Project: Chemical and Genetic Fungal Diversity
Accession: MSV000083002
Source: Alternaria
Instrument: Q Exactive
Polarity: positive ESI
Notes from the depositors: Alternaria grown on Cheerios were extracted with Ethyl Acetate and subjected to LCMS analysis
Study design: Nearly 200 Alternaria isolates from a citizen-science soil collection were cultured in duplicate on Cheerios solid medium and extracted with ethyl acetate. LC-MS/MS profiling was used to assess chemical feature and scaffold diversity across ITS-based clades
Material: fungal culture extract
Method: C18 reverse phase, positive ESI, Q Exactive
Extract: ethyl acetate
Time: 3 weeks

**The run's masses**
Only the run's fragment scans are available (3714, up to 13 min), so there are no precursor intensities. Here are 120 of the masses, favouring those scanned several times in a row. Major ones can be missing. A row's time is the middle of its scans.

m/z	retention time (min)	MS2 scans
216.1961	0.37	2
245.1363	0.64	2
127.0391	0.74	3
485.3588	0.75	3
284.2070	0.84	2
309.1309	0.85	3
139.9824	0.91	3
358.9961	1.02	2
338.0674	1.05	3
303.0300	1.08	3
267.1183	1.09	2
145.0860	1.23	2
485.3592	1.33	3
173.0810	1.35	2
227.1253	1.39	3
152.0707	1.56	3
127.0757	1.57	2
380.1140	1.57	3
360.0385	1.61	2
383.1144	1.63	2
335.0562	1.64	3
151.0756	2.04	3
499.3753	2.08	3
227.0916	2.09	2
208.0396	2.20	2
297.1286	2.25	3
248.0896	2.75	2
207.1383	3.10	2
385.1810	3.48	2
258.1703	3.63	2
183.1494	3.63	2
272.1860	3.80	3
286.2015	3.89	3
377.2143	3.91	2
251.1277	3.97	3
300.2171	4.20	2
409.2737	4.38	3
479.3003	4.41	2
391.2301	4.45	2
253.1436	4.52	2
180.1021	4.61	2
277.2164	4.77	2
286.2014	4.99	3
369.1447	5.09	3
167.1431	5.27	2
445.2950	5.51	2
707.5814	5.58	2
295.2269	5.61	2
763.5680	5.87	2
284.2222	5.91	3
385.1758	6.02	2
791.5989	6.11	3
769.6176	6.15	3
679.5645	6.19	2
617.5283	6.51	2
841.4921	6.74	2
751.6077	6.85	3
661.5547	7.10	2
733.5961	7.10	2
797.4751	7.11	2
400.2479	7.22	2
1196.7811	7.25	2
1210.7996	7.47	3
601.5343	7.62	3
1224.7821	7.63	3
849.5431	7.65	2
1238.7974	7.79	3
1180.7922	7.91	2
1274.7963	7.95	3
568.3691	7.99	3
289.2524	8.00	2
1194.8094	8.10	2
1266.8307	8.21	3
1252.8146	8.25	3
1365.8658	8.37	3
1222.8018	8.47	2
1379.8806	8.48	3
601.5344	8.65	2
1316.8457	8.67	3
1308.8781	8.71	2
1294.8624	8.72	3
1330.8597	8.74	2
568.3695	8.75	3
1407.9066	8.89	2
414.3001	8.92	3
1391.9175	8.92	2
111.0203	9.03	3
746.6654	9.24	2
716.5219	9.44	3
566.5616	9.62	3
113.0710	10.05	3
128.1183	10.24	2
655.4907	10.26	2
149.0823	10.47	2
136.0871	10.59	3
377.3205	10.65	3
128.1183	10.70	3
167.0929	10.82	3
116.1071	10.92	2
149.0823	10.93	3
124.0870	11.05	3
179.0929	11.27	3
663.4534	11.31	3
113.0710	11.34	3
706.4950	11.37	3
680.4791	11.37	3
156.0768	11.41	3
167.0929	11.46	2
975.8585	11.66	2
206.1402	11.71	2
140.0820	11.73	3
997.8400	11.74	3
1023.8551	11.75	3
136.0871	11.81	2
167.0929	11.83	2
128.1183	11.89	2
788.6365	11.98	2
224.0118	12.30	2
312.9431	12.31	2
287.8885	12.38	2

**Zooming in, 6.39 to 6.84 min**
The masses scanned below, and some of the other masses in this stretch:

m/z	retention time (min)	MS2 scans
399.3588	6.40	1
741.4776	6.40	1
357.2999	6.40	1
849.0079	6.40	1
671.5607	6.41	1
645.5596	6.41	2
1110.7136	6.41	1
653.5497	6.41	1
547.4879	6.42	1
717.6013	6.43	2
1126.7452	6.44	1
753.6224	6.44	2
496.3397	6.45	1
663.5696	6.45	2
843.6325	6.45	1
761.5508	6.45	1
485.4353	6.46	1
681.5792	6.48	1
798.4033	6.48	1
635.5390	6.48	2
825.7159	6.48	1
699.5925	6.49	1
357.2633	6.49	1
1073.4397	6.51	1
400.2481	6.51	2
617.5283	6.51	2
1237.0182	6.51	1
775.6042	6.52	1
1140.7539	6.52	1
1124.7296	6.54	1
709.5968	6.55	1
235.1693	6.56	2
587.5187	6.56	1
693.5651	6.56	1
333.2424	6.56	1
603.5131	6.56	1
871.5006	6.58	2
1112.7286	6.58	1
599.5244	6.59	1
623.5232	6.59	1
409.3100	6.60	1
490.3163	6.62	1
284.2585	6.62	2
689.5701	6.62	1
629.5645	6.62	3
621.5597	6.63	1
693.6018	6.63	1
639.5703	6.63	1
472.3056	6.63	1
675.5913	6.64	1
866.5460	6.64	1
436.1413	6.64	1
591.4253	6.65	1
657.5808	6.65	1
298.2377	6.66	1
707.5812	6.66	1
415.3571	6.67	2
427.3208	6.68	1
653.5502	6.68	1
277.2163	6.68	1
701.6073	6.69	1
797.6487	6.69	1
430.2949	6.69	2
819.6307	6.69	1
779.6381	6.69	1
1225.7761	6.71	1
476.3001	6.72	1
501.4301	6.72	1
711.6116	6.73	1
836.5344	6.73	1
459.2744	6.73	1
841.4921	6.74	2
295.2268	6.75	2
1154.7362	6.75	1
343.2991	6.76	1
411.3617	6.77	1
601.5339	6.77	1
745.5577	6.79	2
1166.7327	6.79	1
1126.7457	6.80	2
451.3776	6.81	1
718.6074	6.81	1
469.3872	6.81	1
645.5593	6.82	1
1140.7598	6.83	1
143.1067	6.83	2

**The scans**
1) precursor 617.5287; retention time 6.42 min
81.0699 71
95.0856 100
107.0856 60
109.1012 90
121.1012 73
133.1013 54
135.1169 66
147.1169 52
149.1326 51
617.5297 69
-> The ion is best explained as C43H69O2+.
Peak formulas, by exact mass:
81.0699: C6H9+
95.0856: C7H11+
107.0856: C8H11+
109.1012: C8H13+
149.1326: C11H17+
617.5297: C43H69O2+ precursor

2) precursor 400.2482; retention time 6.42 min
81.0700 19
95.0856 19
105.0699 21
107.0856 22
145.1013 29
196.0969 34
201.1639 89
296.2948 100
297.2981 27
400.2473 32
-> Likely formula C24H33NO4 ([M+H]+, ion C24H34NO4+). (p = 0.92).
Peak formulas, by exact mass:
81.0700: C6H9+
95.0856: C7H11+
105.0699: C8H9+
107.0856: C8H11+
145.1013: C11H13+
196.0969: C10H14NO3+
201.1639: C15H21+
400.2473: C24H34NO4+ precursor
Chance of each structure for C24H33NO4 [M+H]+:
CC=CC=CC1C=CC2CC(C)CCC2C1(C)C(=O)C1C(=O)NC(C(C)O)C1=O, p=0.26
CC=CC=CC1C=CC2CC(C)CCC2C1(C)C(O)=C1C(=O)C(CO)N(C)C1=O, p=0.16
other, p=0.58

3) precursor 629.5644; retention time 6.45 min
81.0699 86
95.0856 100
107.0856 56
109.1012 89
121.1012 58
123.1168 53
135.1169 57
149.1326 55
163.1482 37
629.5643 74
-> Candidate ion formulas, none certain: C45H73O+, score 0.85. The first would be C45H72O as [M+H]+. If C45H73O+: fragments: 163.1482 C12H19+, 149.1326 C11H17+, 109.1012 C8H13+, 107.0856 C8H11+, 95.0856 C7H11+, 81.0699 C6H9+.

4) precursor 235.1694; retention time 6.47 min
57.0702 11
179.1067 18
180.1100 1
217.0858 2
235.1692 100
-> Likely 3,5-Ditert-butyl-4-hydroxybenzaldehyde, CC(C)(C)c1cc(C=O)cc(C(C)(C)C)c1O (C15H22O2, [M+H]+). (p = 0.88).
Peak formulas, by exact mass:
57.0702: C4H9+ from *C(C)(C)C
179.1067: C11H15O2+ from *c1cc(C=O)cc(C(C)(C)C)c1O
235.1692: C15H23O2+ precursor
Chance of each structure for C15H22O2 [M+H]+:
3,5-Ditert-butyl-4-hydroxybenzaldehyde, CC(C)(C)c1cc(C=O)cc(C(C)(C)C)c1O, p=0.88
3,5-Di-tert-butylsalicylaldehyde, CC(C)(C)c1cc(C=O)c(O)c(C(C)(C)C)c1, p=0.06
other, p=0.06

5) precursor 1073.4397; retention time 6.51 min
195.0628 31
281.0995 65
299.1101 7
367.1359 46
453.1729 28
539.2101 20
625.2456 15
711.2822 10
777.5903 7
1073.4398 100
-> Likely formula C48H74O25 ([M+Na]+, ion C48H74NaO25+). (p = 0.92). Likely class: Carboxylic acids and derivatives.
Peak formulas, by exact mass:
195.0628: C8H12NaO4+
281.0995: C12H18NaO6+
299.1101: C12H20NaO7+
367.1359: C16H24NaO8+
453.1729: C20H30NaO10+
625.2456: C28H42NaO14+
711.2822: C32H48NaO16+
1073.4398: C48H74NaO25+ precursor
Chance of each structure for C48H74O25 [M+Na]+:
CC(O)CC(=O)OC(C)CC(=O)OC(C)CC(=O)OC(C)CC(=O)OC(C)CC(=O)OC(C)CC(=O)OC(C)CC(=O)OC(C)CC(=O)OC(C)CC(=O)OC(C)CC(=O)OC(C)CC(=O)OC(C)CC(=O)O (in silico), p=0.22
other, p=0.78

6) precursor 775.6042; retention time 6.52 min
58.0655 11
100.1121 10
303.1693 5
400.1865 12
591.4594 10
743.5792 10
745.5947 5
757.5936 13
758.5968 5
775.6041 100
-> Precursor loses H2O to 757.5936, CH2O to 745.5947, CH4O to 743.5792. Small ions: 100.1121 C6H14N+, 58.0655 C3H8N+.

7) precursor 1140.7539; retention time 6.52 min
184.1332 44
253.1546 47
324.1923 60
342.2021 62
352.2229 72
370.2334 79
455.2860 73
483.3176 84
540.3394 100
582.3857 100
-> Not annotated.

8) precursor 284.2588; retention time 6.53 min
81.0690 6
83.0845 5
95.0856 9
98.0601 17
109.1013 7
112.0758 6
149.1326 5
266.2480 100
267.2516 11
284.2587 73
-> Likely formula C17H33NO2 ([M+H]+, ion C17H34NO2+). (p = 0.82).
Peak formulas, by exact mass:
81.0690: C6H9+
95.0856: C7H11+
98.0601: C5H8NO+
109.1013: C8H13+
112.0758: C6H10NO+
149.1326: C11H17+
266.2480: C17H32NO+ (H2O lost)
284.2587: C17H34NO2+ precursor

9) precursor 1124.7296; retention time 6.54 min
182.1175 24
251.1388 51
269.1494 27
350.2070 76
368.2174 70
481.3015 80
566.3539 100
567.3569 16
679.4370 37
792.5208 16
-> No confident match or formula.

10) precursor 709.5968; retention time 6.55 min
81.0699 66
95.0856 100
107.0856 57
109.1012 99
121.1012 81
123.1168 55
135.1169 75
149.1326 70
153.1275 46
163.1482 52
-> Candidate ion formulas, none certain: C43H81O7+, score 0.79. The first would be C43H80O7 as [M+H]+. If C43H81O7+: assigned ions: 163.1482 C12H19+, 153.1275 C10H17O+, 149.1326 C11H17+, 109.1012 C8H13+, 107.0856 C8H11+, 95.0856 C7H11+, 81.0699 C6H9+.

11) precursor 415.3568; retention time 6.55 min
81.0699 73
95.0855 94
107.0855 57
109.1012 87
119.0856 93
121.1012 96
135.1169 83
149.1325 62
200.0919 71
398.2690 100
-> Ion formula C28H47O2+; adduct and structure open. (p = 1.00).
Peak formulas, by exact mass:
81.0699: C6H9+
95.0855: C7H11+
107.0855: C8H11+
109.1012: C8H13+
119.0856: C9H11+
149.1325: C11H17+

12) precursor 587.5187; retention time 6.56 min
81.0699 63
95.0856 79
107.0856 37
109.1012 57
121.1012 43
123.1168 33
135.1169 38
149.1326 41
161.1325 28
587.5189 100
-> Candidate ion formulas, none certain: C42H67O+, score 0.87. The first would be C42H66O as [M+H]+. If C42H67O+: assigned ions: 161.1325 C12H17+, 149.1326 C11H17+, 109.1012 C8H13+, 107.0856 C8H11+, 95.0856 C7H11+, 81.0699 C6H9+.

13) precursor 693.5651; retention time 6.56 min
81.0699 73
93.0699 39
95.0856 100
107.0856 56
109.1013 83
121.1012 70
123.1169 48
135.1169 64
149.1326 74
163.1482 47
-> Small ions: 163.1482 C12H19+, 149.1326 C11H17+, 109.1013 C8H13+, 107.0856 C8H11+, 95.0856 C7H11+, 93.0699 C7H9+, 81.0699 C6H9+.

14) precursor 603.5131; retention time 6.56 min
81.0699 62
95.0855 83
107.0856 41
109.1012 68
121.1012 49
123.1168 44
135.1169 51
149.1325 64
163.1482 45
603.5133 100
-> Candidate ion formulas, none certain: C42H67O2+, score 0.87. If C42H67O2+: peaks explained: 163.1482 C12H19+, 149.1325 C11H17+, 109.1012 C8H13+, 107.0856 C8H11+, 95.0855 C7H11+, 81.0699 C6H9+.

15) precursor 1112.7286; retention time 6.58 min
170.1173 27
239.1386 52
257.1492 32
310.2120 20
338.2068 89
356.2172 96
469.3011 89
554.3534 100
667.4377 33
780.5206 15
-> Unknown.

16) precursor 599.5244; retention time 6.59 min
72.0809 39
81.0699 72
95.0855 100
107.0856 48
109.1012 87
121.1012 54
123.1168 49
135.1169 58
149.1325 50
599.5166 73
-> Small ions: 149.1325 C11H17+, 109.1012 C8H13+, 107.0856 C8H11+, 95.0855 C7H11+, 81.0699 C6H9+, 72.0809 C4H10N+.

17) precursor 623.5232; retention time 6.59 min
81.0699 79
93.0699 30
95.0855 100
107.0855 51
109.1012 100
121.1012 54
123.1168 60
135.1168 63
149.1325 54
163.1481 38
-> Candidate ion formulas, none certain: C38H71O6+, score 0.48. Small ions: 163.1481 C12H19+, 149.1325 C11H17+, 109.1012 C8H13+, 107.0855 C8H11+, 95.0855 C7H11+, 93.0699 C7H9+, 81.0699 C6H9+.

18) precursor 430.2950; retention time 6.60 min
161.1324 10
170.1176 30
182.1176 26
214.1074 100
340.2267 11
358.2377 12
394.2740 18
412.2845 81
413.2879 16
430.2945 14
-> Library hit: C12C(C)CC(C)CC1C=CC(C1(C)OC1C)C2C(=O)c1c(O)c(C(C)CC)n(C)c1O; C26H39NO4; [M+H]+.
Peak formulas, by exact mass:
161.1324: C12H17+
170.1176: C9H16NO2+ from *c1c(O)c(C(C)CC)n(C)c1O
182.1176: C10H16NO2+
214.1074: C10H16NO4+
340.2267: C22H30NO2+ (C4H10O2 lost)
358.2377: C22H32NO3+ from *C1C=CC2CC(C)CC(C)C2C1C(=O)c1c(O)c(C(C)CC)n(C)c1O
394.2740: C26H36NO2+ (2 H2O lost)
412.2845: C26H38NO3+ (H2O lost)
430.2945: C26H40NO4+ precursor

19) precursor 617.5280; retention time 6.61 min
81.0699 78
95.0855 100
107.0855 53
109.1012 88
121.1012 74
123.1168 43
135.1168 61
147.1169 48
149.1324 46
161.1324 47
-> Precursor ion composition C43H69O2+; no structure assigned.
Peak formulas, by exact mass:
81.0699: C6H9+
95.0855: C7H11+
107.0855: C8H11+
109.1012: C8H13+
149.1324: C11H17+
161.1324: C12H17+

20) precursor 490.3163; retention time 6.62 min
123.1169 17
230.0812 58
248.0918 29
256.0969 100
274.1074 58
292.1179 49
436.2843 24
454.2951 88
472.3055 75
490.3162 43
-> C28H43NO6, [M+H]+, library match (level 2). SMILES CCC(C)CC(C)C=C(C)C1OC(c2c(O)c(C3(O)CCC(=O)CC3O)cn(C)c2=O)CCC1C. (Prenol lipids).
Peak formulas, by exact mass:
230.0812: C13H12NO3+
248.0918: C13H14NO4+
256.0969: C15H14NO3+
274.1074: C15H16NO4+
292.1179: C15H18NO5+
436.2843: C28H38NO3+ (3 H2O lost)
454.2951: C28H40NO4+ (2 H2O lost)
472.3055: C28H42NO5+ (H2O lost)
490.3162: C28H44NO6+ precursor

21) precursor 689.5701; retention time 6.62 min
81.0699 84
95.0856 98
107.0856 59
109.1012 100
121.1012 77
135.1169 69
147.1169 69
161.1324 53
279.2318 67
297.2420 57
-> Candidate ion formulas, none certain: C43H77O6+, score 0.56. The first would be C43H76O6 as [M+H]+. If C43H77O6+: assigned product ions: 297.2420 C18H33O3+, 279.2318 C18H31O2+, 161.1324 C12H17+, 109.1012 C8H13+, 107.0856 C8H11+, 95.0856 C7H11+, 81.0699 C6H9+.

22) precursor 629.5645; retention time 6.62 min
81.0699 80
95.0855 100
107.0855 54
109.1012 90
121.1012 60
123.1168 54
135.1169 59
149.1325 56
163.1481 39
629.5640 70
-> Candidate ion formulas, none certain: C45H73O+, score 0.86. The first would be C45H72O as [M+H]+. If C45H73O+: assigned product ions: 163.1481 C12H19+, 149.1325 C11H17+, 109.1012 C8H13+, 107.0855 C8H11+, 95.0855 C7H11+, 81.0699 C6H9+.

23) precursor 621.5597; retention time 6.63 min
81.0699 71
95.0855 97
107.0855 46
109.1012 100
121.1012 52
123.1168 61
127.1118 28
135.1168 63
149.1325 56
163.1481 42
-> Level 4: C43H73O2+.
Peak formulas, by exact mass:
81.0699: C6H9+
95.0855: C7H11+
107.0855: C8H11+
109.1012: C8H13+
127.1118: C8H15O+
149.1325: C11H17+
163.1481: C12H19+

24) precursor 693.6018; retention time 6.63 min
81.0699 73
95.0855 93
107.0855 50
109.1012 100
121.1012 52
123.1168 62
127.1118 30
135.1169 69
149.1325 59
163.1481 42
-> Candidate ion formulas, none certain: C43H81O6+, score 0.80. The first would be C43H80O6 as [M+H]+. If C43H81O6+: fragments: 163.1481 C12H19+, 149.1325 C11H17+, 127.1118 C8H15O+, 109.1012 C8H13+, 107.0855 C8H11+, 95.0855 C7H11+, 81.0699 C6H9+.

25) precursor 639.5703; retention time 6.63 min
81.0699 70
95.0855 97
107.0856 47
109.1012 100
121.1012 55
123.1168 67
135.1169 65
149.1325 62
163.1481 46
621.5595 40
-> Level 4: C43H74O3 | [M+H]+.
Peak formulas, by exact mass:
81.0699: C6H9+
95.0855: C7H11+
107.0856: C8H11+
109.1012: C8H13+
149.1325: C11H17+
163.1481: C12H19+
621.5595: C43H73O2+ (H2O lost)

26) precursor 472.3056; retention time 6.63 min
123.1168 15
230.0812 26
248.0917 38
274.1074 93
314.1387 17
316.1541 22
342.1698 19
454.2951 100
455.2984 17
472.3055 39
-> Comes out with scan 20, and the two masses fit one molecule, C28H43NO6, as [M+H]+ there and [M+H-H2O]+ here. That would make the ion C28H42NO5+.
Peak formulas, by exact mass:
230.0812: C13H12NO3+
248.0917: C13H14NO4+
274.1074: C15H16NO4+
314.1387: C18H20NO4+
316.1541: C18H22NO4+
342.1698: C20H24NO4+
454.2951: C28H40NO4+ (H2O lost)
472.3055: C28H42NO5+ precursor

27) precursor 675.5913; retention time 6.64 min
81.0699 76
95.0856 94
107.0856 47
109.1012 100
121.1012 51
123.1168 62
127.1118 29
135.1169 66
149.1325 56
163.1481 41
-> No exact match. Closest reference: DG 36:2 ([M+H]+ 621.5453), shifted by +54.0470 (+C4H6). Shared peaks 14, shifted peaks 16. Likely C43H78O5, observed as [M+H]+. The scaffold is a hypothesis.
Peak formulas, by exact mass:
81.0699: C6H9+
95.0856: C7H11+
107.0856: C8H11+
109.1012: C8H13+
149.1325: C11H17+
163.1481: C12H19+

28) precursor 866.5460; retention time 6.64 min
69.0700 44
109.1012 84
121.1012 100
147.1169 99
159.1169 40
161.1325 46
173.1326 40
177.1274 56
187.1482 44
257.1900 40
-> Best ion formula, uncertain: C43H80NO16+. (p = 0.69).
Peak formulas, by exact mass:
69.0700: C5H9+
109.1012: C8H13+
159.1169: C12H15+
161.1325: C12H17+
173.1326: C13H17+
177.1274: C12H17O+
187.1482: C14H19+
257.1900: C18H25O+
Chance of each structure for C43H76O16 [M+NH4]+:
CCC(C)CC(C)CC(C)C(OC1OC(COC(C)=O)C(O)C(O)C1O)C(C)C=C(C)C(O)C(C)C=C(C)C(O)C(C)C=C(C)C(=O)OCC(O)C(O)C(O)C(O)CO, p=0.08
CCC(C)CC(C)CC(C)C(OC1OC(COC(C)=O)C(O)C(O)C1O)C(C)C=C(C)CC(C)(O)C=C(C)C(O)C(C)C=C(C)C(=O)OCC(O)C(O)C(O)C(O)CO, p=0.03
other, p=0.89

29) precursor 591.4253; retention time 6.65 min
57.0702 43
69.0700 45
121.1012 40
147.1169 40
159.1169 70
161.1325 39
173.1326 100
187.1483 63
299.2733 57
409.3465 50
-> Ion formula C35H59O7+; adduct and structure open. (p = 0.95). Likely class: Steroids and steroid derivatives.
Peak formulas, by exact mass:
57.0702: C4H9+
69.0700: C5H9+
159.1169: C12H15+
161.1325: C12H17+
173.1326: C13H17+
187.1483: C14H19+
299.2733: C22H35+
409.3465: C29H45O+

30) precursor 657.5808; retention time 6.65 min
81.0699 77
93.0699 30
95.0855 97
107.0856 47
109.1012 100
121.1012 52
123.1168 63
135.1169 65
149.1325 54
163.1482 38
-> Elutes with scan 27, and together they fit one molecule, C43H78O5, as [M+H]+ there and [M+H-H2O]+ here. Going by this scan only: Candidate ion formulas, none certain: C43H77O4+, score 0.78. The first would be C43H76O4 as [M+H]+. If C43H77O4+: fragments: 163.1482 C12H19+, 149.1325 C11H17+, 109.1012 C8H13+, 107.0856 C8H11+, 95.0855 C7H11+, 93.0699 C7H9+, 81.0699 C6H9+.

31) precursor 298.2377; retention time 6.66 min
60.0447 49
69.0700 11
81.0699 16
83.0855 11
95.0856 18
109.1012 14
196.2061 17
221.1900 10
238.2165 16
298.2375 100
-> Ion formula C17H32NO3+; adduct and structure open. (p = 1.00).
Peak formulas, by exact mass:
60.0447: C2H6NO+
69.0700: C5H9+
81.0699: C6H9+
83.0855: C6H11+
95.0856: C7H11+
109.1012: C8H13+
196.2061: C13H26N+
221.1900: C15H25O+ (C2H7NO2 lost)
238.2165: C15H28NO+ (C2H4O2 lost)
298.2375: C17H32NO3+ precursor

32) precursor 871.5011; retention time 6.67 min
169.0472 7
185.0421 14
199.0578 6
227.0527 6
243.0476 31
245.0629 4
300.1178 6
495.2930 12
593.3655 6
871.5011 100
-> Best ion formula, uncertain: C43H76NaO16+. (p = 0.67).
Peak formulas, by exact mass:
169.0472: C6H10NaO4+
185.0421: C6H10NaO5+
199.0578: C7H12NaO5+
227.0527: C8H12NaO6+
243.0476: C8H12NaO7+
245.0629: C8H14NaO7+
495.2930: C25H44NaO8+
593.3655: C31H54NaO9+
871.5011: C43H76NaO16+ precursor
Chance of each structure for C43H76O16 [M+Na]+:
CCC(C)CC(C)CC(C)C(OC1OC(COC(C)=O)C(O)C(O)C1O)C(C)C=C(C)C(O)C(C)C=C(C)C(O)C(C)C=C(C)C(=O)OCC(O)C(O)C(O)C(O)CO, p=0.11
CCC(C)CC(C)CC(C)C(OC1OC(COC(C)=O)C(O)C(O)C1O)C(C)C=C(C)C(O)C(C)C=C(C)C(O)C(C)C=C(C)C(=O)OC(C(O)CO)C(O)C(O)CO, p=0.07
other, p=0.82

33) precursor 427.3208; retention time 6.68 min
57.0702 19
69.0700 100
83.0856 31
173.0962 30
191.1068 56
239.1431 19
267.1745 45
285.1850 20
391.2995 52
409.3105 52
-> Likely formula C28H42O3 ([M+H]+, ion C28H43O3+). (p = 0.79). Likely class: Steroids and steroid derivatives.
Peak formulas, by exact mass:
57.0702: C4H9+
69.0700: C5H9+
83.0856: C6H11+
173.0962: C12H13O+
191.1068: C12H15O2+
239.1431: C17H19O+
267.1745: C19H23O+
285.1850: C19H25O2+
391.2995: C28H39O+ (2 H2O lost)
409.3105: C28H41O2+ (H2O lost)
Chance of each structure for C28H42O3 [M+H]+:
5,8-Epidioxyergosta-6,9(11),22-trien-3-ol, CC(C)C(C)C=CC(C)C1CCC2C34C=CC5(CC(O)CCC5(C)C3=CCC12C)OO4, p=0.07
CC(C)C(C)C=CC(C)C1CCC2C3C(=O)C4OC45CC(O)CCC5(C)C3=CCC12C, p=0.06
other, p=0.87

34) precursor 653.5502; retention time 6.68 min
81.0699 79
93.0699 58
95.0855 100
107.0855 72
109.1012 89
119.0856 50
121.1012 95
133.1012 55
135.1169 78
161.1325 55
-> Precursor ion composition C43H73O4+; no structure assigned.
Peak formulas, by exact mass:
81.0699: C6H9+
93.0699: C7H9+
95.0855: C7H11+
107.0855: C8H11+
109.1012: C8H13+
119.0856: C9H11+
161.1325: C12H17+

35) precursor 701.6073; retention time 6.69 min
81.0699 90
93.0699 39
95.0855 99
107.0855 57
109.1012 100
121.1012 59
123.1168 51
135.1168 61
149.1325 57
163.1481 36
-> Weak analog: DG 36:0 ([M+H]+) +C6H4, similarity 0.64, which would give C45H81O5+. Candidate ion formulas, none certain: C45H81O5+, score 0.86. The first would be C45H80O5 as [M+H]+. If C45H81O5+: fragments: 163.1481 C12H19+, 149.1325 C11H17+, 109.1012 C8H13+, 107.0855 C8H11+, 95.0855 C7H11+, 93.0699 C7H9+, 81.0699 C6H9+.

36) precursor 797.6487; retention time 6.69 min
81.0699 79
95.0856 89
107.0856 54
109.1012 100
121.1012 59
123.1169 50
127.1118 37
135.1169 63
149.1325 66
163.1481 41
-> Small ions: 163.1481 C12H19+, 149.1325 C11H17+, 127.1118 C8H15O+, 109.1012 C8H13+, 107.0856 C8H11+, 95.0856 C7H11+, 81.0699 C6H9+.

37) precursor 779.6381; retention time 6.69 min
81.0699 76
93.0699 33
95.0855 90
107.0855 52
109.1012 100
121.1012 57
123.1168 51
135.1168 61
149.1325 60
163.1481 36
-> Small ions: 163.1481 C12H19+, 149.1325 C11H17+, 109.1012 C8H13+, 107.0855 C8H11+, 95.0855 C7H11+, 93.0699 C7H9+, 81.0699 C6H9+.

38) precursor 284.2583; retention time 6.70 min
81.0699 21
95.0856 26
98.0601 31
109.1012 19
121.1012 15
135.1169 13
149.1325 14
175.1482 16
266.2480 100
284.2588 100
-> Likely formula C17H33NO2 ([M+H]+, ion C17H34NO2+). (p = 0.82).
Peak formulas, by exact mass:
81.0699: C6H9+
95.0856: C7H11+
98.0601: C5H8NO+
109.1012: C8H13+
149.1325: C11H17+
266.2480: C17H32NO+ (H2O lost)
284.2588: C17H34NO2+ precursor

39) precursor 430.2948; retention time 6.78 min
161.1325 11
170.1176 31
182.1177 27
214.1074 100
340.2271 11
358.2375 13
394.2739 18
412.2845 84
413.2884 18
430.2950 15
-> [M+H]+ of C26H39NO4; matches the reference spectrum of CCC(C)c1c(O)c(C(=O)C2C3C(C)CC(C)CC3C=CC2C2(C)OC2C)c(O)n1C.
Peak formulas, by exact mass:
161.1325: C12H17+
170.1176: C9H16NO2+ from *c1c(O)c(C(C)CC)n(C)c1O
182.1177: C10H16NO2+
214.1074: C10H16NO4+
340.2271: C22H30NO2+ (C4H10O2 lost)
358.2375: C22H32NO3+ from *C1C=CC2CC(C)CC(C)C2C1C(=O)c1c(O)c(C(C)CC)n(C)c1O
394.2739: C26H36NO2+ (2 H2O lost)
412.2845: C26H38NO3+ (H2O lost)
430.2950: C26H40NO4+ precursor

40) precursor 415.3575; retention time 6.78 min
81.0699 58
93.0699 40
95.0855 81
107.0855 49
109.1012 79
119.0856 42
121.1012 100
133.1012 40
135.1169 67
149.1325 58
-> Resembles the [M+H-H2O]+ spectrum of 24(S)-hydroxycholesterol (CC(C)C(O)CCC(C)C1CCC2C3CC=C4CC(O)CCC4(C)C3CCC12C, m/z 385.3465); the precursor differs by +CH2O. 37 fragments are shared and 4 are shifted. That gives C28H47O2+.
Peak formulas, by exact mass:
81.0699: C6H9+
93.0699: C7H9+
95.0855: C7H11+
107.0855: C8H11+
109.1012: C8H13+
119.0856: C9H11+
149.1325: C11H17+

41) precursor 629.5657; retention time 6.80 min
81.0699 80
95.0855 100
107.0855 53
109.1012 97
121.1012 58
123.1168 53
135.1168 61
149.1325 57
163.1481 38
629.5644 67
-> Candidate ion formulas, none certain: C45H73O+, score 0.87. The first would be C45H72O as [M+H]+. If C45H73O+: fragments: 163.1481 C12H19+, 149.1325 C11H17+, 109.1012 C8H13+, 107.0855 C8H11+, 95.0855 C7H11+, 81.0699 C6H9+.

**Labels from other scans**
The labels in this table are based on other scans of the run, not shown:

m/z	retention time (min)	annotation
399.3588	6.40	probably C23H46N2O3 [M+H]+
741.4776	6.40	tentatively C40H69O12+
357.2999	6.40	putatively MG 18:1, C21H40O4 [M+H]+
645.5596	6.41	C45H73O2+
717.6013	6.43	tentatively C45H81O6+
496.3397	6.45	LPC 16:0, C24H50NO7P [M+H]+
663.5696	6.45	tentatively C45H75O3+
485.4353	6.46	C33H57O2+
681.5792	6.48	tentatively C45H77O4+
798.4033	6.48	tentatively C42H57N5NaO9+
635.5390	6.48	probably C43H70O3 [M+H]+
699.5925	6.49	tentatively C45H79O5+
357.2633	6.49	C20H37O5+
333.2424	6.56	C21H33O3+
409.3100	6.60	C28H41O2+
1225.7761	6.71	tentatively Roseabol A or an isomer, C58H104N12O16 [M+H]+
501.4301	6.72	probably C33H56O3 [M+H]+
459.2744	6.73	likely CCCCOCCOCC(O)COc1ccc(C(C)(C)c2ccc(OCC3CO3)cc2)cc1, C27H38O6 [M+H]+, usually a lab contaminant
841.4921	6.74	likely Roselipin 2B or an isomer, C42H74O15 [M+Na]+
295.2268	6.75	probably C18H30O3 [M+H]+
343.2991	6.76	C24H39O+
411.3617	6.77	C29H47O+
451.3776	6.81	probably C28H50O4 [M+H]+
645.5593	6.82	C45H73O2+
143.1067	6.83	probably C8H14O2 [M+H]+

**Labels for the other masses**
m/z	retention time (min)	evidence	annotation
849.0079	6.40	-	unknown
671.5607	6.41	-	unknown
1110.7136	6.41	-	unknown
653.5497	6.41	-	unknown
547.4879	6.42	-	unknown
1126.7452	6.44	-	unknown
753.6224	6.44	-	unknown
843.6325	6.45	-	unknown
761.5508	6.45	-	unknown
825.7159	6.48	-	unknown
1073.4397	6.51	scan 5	probably C48H74O25 [M+Na]+
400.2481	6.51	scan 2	probably C24H33NO4 [M+H]+
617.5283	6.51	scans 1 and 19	C43H69O2+
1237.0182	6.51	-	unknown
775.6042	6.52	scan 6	unknown
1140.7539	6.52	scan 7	unknown
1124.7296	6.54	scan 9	unknown
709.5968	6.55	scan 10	unknown
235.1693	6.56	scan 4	likely 3,5-Ditert-butyl-4-hydroxybenzaldehyde, C15H22O2 [M+H]+, usually a lab contaminant
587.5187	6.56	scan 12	unknown
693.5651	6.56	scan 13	unknown
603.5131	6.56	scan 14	unknown
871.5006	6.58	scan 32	tentatively C43H76NaO16+
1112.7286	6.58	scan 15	unknown
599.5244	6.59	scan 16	unknown
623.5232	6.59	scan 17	unknown
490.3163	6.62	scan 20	putatively CCC(C)CC(C)C=C(C)C1OC(c2c(O)c(C3(O)CCC(=O)CC3O)cn(C)c2=O)CCC1C, C28H43NO6 [M+H]+
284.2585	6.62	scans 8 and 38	probably C17H33NO2 [M+H]+
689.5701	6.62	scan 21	unknown
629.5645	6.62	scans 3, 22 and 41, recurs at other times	unknown (perhaps background, or a peak's tail)
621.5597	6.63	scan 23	C43H73O2+
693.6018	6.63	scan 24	unknown
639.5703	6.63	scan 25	probably C43H74O3 [M+H]+
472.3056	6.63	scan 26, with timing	probably [M+H-H2O]+ of the molecule that gives 490.3163 (C28H43NO6)
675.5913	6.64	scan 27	probably C43H78O5 [M+H]+
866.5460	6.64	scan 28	tentatively C43H80NO16+
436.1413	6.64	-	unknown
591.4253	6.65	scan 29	C35H59O7+
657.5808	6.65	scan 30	unknown
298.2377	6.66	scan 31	C17H32NO3+
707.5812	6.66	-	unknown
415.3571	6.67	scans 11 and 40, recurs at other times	C28H47O2+ (perhaps background, or a peak's tail)
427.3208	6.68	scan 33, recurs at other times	probably C28H42O3 [M+H]+ (perhaps background, or a peak's tail)
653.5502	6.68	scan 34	C43H73O4+
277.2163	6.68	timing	probably [M+H-H2O]+ of the molecule that gives 295.2268 (C18H30O3)
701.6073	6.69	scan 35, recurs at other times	unknown (perhaps background, or a peak's tail)
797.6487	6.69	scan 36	unknown
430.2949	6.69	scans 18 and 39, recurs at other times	putatively CCC(C)c1c(O)c(C(=O)C2C3C(C)CC(C)CC3C=CC2C2(C)OC2C)c(O)n1C, C26H39NO4 [M+H]+ (perhaps background, or a peak's tail)
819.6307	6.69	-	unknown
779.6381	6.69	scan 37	unknown
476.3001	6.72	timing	probably [M+NH4]+ of the molecule that gives 459.2744 (C27H38O6), usually a lab contaminant
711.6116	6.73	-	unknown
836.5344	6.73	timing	probably [M+NH4]+ of the molecule that gives 841.4921 (likely Roselipin 2B or an isomer)
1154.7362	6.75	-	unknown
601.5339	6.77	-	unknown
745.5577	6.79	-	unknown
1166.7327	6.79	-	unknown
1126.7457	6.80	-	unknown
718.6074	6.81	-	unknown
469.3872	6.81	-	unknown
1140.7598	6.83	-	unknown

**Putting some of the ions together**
- At 6.62 min, 2 masses probably come from one molecule, putatively CCC(C)CC(C)C=C(C)C1OC(c2c(O)c(C3(O)CCC(=O)CC3O)cn(C)c2=O)CCC1C (C28H43NO6): 490.3163 [M+H]+ and 472.3056 [M+H-H2O]+.
- At 6.73 min, 2 masses probably come from one molecule, likely CCCCOCCOCC(O)COc1ccc(C(C)(C)c2ccc(OCC3CO3)cc2)cc1 (C27H38O6), usually a lab contaminant: 459.2744 [M+H]+ and 476.3001 [M+NH4]+.
- At 6.74 min, 2 masses probably come from one molecule, likely Roselipin 2B or an isomer (C42H74O15): 841.4921 [M+Na]+ and 836.5344 [M+NH4]+.
- At 6.75 min, 2 masses probably come from one molecule, C18H30O3: 295.2268 [M+H]+ and 277.2163 [M+H-H2O]+.